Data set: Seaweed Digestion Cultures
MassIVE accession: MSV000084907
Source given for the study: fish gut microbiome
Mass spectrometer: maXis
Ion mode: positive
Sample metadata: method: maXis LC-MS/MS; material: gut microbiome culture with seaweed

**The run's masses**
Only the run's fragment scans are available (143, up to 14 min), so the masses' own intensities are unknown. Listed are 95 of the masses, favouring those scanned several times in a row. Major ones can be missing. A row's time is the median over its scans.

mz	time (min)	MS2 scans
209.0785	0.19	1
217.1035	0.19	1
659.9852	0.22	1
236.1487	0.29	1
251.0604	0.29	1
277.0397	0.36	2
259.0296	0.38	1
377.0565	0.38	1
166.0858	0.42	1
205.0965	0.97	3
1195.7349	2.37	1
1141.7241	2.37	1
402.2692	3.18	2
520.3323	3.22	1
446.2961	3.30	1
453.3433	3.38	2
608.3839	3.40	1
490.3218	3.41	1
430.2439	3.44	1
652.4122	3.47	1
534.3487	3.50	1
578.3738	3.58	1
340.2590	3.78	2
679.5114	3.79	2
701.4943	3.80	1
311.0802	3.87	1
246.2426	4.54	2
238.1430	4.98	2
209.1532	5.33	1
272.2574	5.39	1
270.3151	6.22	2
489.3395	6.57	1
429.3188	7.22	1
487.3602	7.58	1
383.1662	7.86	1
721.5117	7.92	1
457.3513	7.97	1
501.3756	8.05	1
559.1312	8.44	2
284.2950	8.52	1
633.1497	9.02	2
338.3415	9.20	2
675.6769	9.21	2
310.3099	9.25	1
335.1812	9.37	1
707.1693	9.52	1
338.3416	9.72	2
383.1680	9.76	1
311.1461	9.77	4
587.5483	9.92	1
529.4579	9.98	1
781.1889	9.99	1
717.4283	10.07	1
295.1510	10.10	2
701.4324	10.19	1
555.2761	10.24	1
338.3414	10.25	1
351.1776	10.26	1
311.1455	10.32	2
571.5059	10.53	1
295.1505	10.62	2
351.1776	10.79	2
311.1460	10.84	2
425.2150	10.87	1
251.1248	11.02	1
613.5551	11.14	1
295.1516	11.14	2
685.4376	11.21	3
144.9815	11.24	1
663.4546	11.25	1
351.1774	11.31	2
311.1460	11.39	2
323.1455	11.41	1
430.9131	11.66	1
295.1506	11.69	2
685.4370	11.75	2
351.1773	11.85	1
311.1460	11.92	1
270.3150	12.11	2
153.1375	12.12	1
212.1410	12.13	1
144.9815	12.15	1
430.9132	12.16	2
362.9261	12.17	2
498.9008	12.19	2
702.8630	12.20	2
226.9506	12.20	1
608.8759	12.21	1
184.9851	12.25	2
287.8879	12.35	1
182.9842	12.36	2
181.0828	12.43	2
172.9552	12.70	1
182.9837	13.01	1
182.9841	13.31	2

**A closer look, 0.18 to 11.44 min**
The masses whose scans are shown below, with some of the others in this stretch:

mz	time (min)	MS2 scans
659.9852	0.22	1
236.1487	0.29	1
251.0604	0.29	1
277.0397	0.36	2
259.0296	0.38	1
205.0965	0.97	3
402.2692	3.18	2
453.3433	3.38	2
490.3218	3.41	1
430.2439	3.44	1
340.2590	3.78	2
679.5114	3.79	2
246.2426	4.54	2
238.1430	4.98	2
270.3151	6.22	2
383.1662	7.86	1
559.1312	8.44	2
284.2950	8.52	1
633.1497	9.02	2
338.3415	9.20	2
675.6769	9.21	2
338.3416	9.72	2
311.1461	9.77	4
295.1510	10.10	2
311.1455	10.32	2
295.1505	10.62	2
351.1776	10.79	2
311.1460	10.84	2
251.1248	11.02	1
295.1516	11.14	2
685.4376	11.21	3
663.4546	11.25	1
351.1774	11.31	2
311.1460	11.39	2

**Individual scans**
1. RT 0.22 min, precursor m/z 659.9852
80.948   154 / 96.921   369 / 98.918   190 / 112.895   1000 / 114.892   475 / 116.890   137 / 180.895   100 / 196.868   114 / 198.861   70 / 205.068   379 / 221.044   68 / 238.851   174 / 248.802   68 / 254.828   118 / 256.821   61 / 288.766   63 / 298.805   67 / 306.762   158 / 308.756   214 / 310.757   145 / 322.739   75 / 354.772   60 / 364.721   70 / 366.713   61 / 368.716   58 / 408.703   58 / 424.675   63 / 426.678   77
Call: Reads as inorganic or metal-containing ion.

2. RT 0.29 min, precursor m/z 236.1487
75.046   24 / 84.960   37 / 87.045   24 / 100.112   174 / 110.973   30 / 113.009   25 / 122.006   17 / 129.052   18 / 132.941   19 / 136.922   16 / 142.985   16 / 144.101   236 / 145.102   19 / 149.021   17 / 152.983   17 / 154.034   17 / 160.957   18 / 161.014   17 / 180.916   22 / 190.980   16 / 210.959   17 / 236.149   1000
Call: Low-mass fragments fit 100.112 C6H14N+, 87.045 C4H7O2+.

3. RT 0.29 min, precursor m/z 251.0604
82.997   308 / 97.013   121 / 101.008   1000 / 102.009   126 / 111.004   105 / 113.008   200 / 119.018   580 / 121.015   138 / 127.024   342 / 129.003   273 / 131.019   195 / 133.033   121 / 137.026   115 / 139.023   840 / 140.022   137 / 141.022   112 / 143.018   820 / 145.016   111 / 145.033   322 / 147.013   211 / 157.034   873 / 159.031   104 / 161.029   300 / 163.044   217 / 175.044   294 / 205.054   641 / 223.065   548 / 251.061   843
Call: Mass differences fit CO to 223.065, CH2O2 to 205.054, C5H8O4 to 119.018.

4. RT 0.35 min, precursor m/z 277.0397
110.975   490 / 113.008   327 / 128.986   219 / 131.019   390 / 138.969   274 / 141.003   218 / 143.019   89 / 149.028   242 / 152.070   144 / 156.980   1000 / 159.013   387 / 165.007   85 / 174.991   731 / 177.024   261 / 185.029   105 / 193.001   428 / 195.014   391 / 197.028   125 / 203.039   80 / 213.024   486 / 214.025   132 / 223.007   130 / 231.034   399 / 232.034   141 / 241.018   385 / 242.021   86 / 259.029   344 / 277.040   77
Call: Mass differences fit H2O to 259.029, 2 H2O to 241.018, CH2O2 to 231.034, CH2O2 + H2O to 213.024.

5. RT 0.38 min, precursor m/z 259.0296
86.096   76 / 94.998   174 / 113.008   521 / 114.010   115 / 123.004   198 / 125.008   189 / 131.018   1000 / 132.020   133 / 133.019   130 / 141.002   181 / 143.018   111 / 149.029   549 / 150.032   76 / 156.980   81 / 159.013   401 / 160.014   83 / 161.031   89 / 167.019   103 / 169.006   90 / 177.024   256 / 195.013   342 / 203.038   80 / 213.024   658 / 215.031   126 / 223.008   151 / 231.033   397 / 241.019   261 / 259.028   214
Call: Mass differences fit H2O to 241.019, 2 H2O to 223.008, CH2O2 to 213.024, CH2O2 + H2O to 195.013.

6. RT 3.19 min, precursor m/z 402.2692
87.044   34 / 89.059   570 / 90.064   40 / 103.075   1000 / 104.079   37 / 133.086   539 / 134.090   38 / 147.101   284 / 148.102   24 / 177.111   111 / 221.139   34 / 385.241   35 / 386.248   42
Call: [M+NH4]+ of C17H36O9, probably COCCOCCOCCOCCOCCOCCOCCOCCO. Class: Organooxygen compounds.
Peak formulas, by exact mass: 147.101 C7H15O3+ from *CCOCCOCCOC; 133.086 C6H13O3+; 103.075 C5H11O2+ from *CCOCCOC; 89.059 C4H9O2+
Structure candidates for C17H36O9 [M+NH4]+, most likely first: 0.77 COCCOCCOCCOCCOCCOCCOCCOCCO; 0.23 other

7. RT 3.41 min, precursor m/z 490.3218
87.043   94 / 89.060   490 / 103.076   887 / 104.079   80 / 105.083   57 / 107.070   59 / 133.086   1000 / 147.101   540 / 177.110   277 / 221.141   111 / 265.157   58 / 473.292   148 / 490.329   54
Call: [M+NH4]+ of C21H44O11, probably COCCOCCOCCOCCOCCOCCOCCOCCOCCOCCO. Class: Organooxygen compounds.
Peak formulas, by exact mass: 490.329 C21H48NO11+ precursor; 265.157 C19H21O+; 221.141 C10H21O5+; 147.101 C7H15O3+ from *CCOCCOCCOC; 133.086 C6H13O3+; 107.070 C4H11O3+ from *OCCOCCO; 103.076 C5H11O2+ from *CCOCCOC; 89.060 C4H9O2+; 87.043 C4H7O2+
Structure candidates for C21H44O11 [M+NH4]+, most likely first: 0.75 COCCOCCOCCOCCOCCOCCOCCOCCOCCOCCO; 0.25 other

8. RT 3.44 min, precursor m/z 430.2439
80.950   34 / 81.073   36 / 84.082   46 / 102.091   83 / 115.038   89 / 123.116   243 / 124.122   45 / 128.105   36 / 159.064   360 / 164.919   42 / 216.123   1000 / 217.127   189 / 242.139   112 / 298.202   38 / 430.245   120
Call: [M+H]+ of C21H35NO8, probably COC(=O)CCC(=O)OCCN1C(C)(C)CC(OC(=O)CCC(=O)OC)CC1(C)C. Class: Carboxylic acids and derivatives.
Peak formulas, by exact mass: 430.245 C21H36NO8+ precursor; 242.139 C12H20NO4+; 216.123 C10H18NO4+; 159.064 C7H11O4+ from *CCOC(=O)CCC(=O)OC; 123.116 C9H15+; 115.038 C5H7O3+ from *C(=O)CCC(=O)OC; 102.091 C5H12NO+; 84.082 C5H10N+ tetrahydropyridinium (piperidine type)
Structure candidates for C21H35NO8 [M+H]+, most likely first: 0.78 COC(=O)CCC(=O)OCCN1C(C)(C)CC(OC(=O)CCC(=O)OC)CC1(C)C; 0.22 other

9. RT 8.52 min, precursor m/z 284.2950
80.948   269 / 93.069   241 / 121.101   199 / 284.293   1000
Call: Ion formula probably C18H38NO+.
Peak formulas, by exact mass: 284.293 C18H38NO+ precursor; 121.101 C9H13+; 93.069 C7H9+

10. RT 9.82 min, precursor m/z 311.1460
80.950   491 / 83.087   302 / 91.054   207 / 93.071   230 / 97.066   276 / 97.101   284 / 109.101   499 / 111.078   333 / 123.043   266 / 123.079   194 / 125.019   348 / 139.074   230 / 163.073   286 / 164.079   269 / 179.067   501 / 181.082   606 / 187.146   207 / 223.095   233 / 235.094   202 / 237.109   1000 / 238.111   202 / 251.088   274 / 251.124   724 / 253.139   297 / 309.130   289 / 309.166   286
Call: Ion formula probably C14H24NaO6+. This spectrum alone may not be enough to confirm it.
Peak formulas, by exact mass: 251.124 C12H20NaO4+; 251.088 C11H16NaO5+; 237.109 C11H18NaO4+; 235.094 C11H16NaO4+; 223.095 C10H16NaO4+; 179.067 C8H12NaO3+; 163.073 C8H12NaO2+; 139.074 C6H12NaO2+; 123.079 C6H12NaO+; 123.043 C5H8NaO2+; 111.078 C5H12NaO+; 109.101 C8H13+; 97.101 C7H13+; 97.066 C6H9O+; 93.071 C7H9+; 91.054 C7H7+; 83.087 C6H11+

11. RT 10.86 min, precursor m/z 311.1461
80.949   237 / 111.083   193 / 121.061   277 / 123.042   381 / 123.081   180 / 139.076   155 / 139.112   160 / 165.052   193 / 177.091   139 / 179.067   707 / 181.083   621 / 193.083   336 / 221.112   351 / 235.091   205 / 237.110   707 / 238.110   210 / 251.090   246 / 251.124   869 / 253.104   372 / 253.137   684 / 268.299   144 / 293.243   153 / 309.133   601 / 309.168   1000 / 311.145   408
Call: Ion formula probably C14H24NaO6+. This spectrum alone may not be enough to confirm it.
Peak formulas, by exact mass: 311.145 C14H24NaO6+ precursor; 253.104 C11H18NaO5+; 251.124 C12H20NaO4+; 251.090 C11H16NaO5+; 237.110 C11H18NaO4+; 193.083 C9H14NaO3+; 181.083 C8H14NaO3+; 179.067 C8H12NaO3+; 177.091 C11H13O2+; 165.052 C7H10NaO3+; 139.112 C9H15O+; 139.076 C8H11O2+; 123.081 C8H11O+; 123.042 C5H8NaO2+

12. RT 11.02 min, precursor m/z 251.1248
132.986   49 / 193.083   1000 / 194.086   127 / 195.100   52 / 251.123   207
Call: Ion C12H20NaO4+, likely [M+Na]+ of C12H20O4; structure open.
Peak formulas, by exact mass: 251.123 C12H20NaO4+ precursor; 193.083 C9H14NaO3+

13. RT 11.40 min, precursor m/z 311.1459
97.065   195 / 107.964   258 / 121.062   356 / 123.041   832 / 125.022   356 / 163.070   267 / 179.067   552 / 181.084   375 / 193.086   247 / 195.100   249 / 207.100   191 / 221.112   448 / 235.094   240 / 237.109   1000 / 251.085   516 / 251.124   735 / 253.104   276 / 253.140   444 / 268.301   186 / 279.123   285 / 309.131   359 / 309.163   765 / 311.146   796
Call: Ion formula probably C14H24NaO6+. This spectrum alone may not be enough to confirm it.
Peak formulas, by exact mass: 311.146 C14H24NaO6+ precursor; 279.123 C13H20NaO5+; 253.140 C12H22NaO4+; 253.104 C11H18NaO5+; 237.109 C11H18NaO4+; 235.094 C11H16NaO4+; 207.100 C10H16NaO3+; 181.084 C8H14NaO3+; 179.067 C8H12NaO3+; 125.022 C4H6NaO3+; 123.041 C5H8NaO2+; 121.062 C6H10NaO+; 97.065 C6H9O+

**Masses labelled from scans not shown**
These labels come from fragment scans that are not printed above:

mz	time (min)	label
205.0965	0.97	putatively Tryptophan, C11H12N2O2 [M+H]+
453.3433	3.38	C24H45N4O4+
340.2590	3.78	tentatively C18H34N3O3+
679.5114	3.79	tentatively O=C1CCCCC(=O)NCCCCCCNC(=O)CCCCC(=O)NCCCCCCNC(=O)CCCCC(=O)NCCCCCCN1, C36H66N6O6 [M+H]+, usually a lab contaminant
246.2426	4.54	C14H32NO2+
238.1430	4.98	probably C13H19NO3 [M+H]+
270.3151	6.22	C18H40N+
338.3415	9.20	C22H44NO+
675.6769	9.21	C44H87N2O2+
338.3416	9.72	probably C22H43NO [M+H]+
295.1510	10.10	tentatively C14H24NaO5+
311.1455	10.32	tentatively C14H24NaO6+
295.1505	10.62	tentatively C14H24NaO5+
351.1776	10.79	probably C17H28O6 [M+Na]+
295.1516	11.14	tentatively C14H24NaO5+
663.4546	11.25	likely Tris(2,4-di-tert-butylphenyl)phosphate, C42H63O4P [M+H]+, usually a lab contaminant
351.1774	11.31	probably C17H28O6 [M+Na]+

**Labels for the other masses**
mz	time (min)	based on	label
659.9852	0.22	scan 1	probably an inorganic or metal-containing ion
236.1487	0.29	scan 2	no label
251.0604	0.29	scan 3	no label
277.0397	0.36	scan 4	no label
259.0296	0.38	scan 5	no label
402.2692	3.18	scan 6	likely COCCOCCOCCOCCOCCOCCOCCOCCO, C17H36O9 [M+NH4]+, usually a lab contaminant
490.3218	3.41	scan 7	likely COCCOCCOCCOCCOCCOCCOCCOCCOCCOCCO, C21H44O11 [M+NH4]+, usually a lab contaminant
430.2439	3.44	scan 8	likely COC(=O)CCC(=O)OCCN1C(C)(C)CC(OC(=O)CCC(=O)OC)CC1(C)C, C21H35NO8 [M+H]+, usually a lab contaminant
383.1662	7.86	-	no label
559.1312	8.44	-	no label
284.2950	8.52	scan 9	tentatively C18H38NO+
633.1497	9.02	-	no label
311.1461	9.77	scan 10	tentatively C14H24NaO6+
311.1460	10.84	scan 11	tentatively C14H24NaO6+
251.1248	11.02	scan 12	probably C12H20O4 [M+Na]+
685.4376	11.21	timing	probably [M+Na]+ of the molecule that gives 663.4546 (likely Tris(2,4-di-tert-butylphenyl)phosphate), usually a lab contaminant
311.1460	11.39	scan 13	tentatively C14H24NaO6+

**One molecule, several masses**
- At 11.25 min, 2 masses probably come from one molecule, likely Tris(2,4-di-tert-butylphenyl)phosphate (C42H63O4P), usually a lab contaminant: 663.4546 [M+H]+ and 685.4376 [M+Na]+.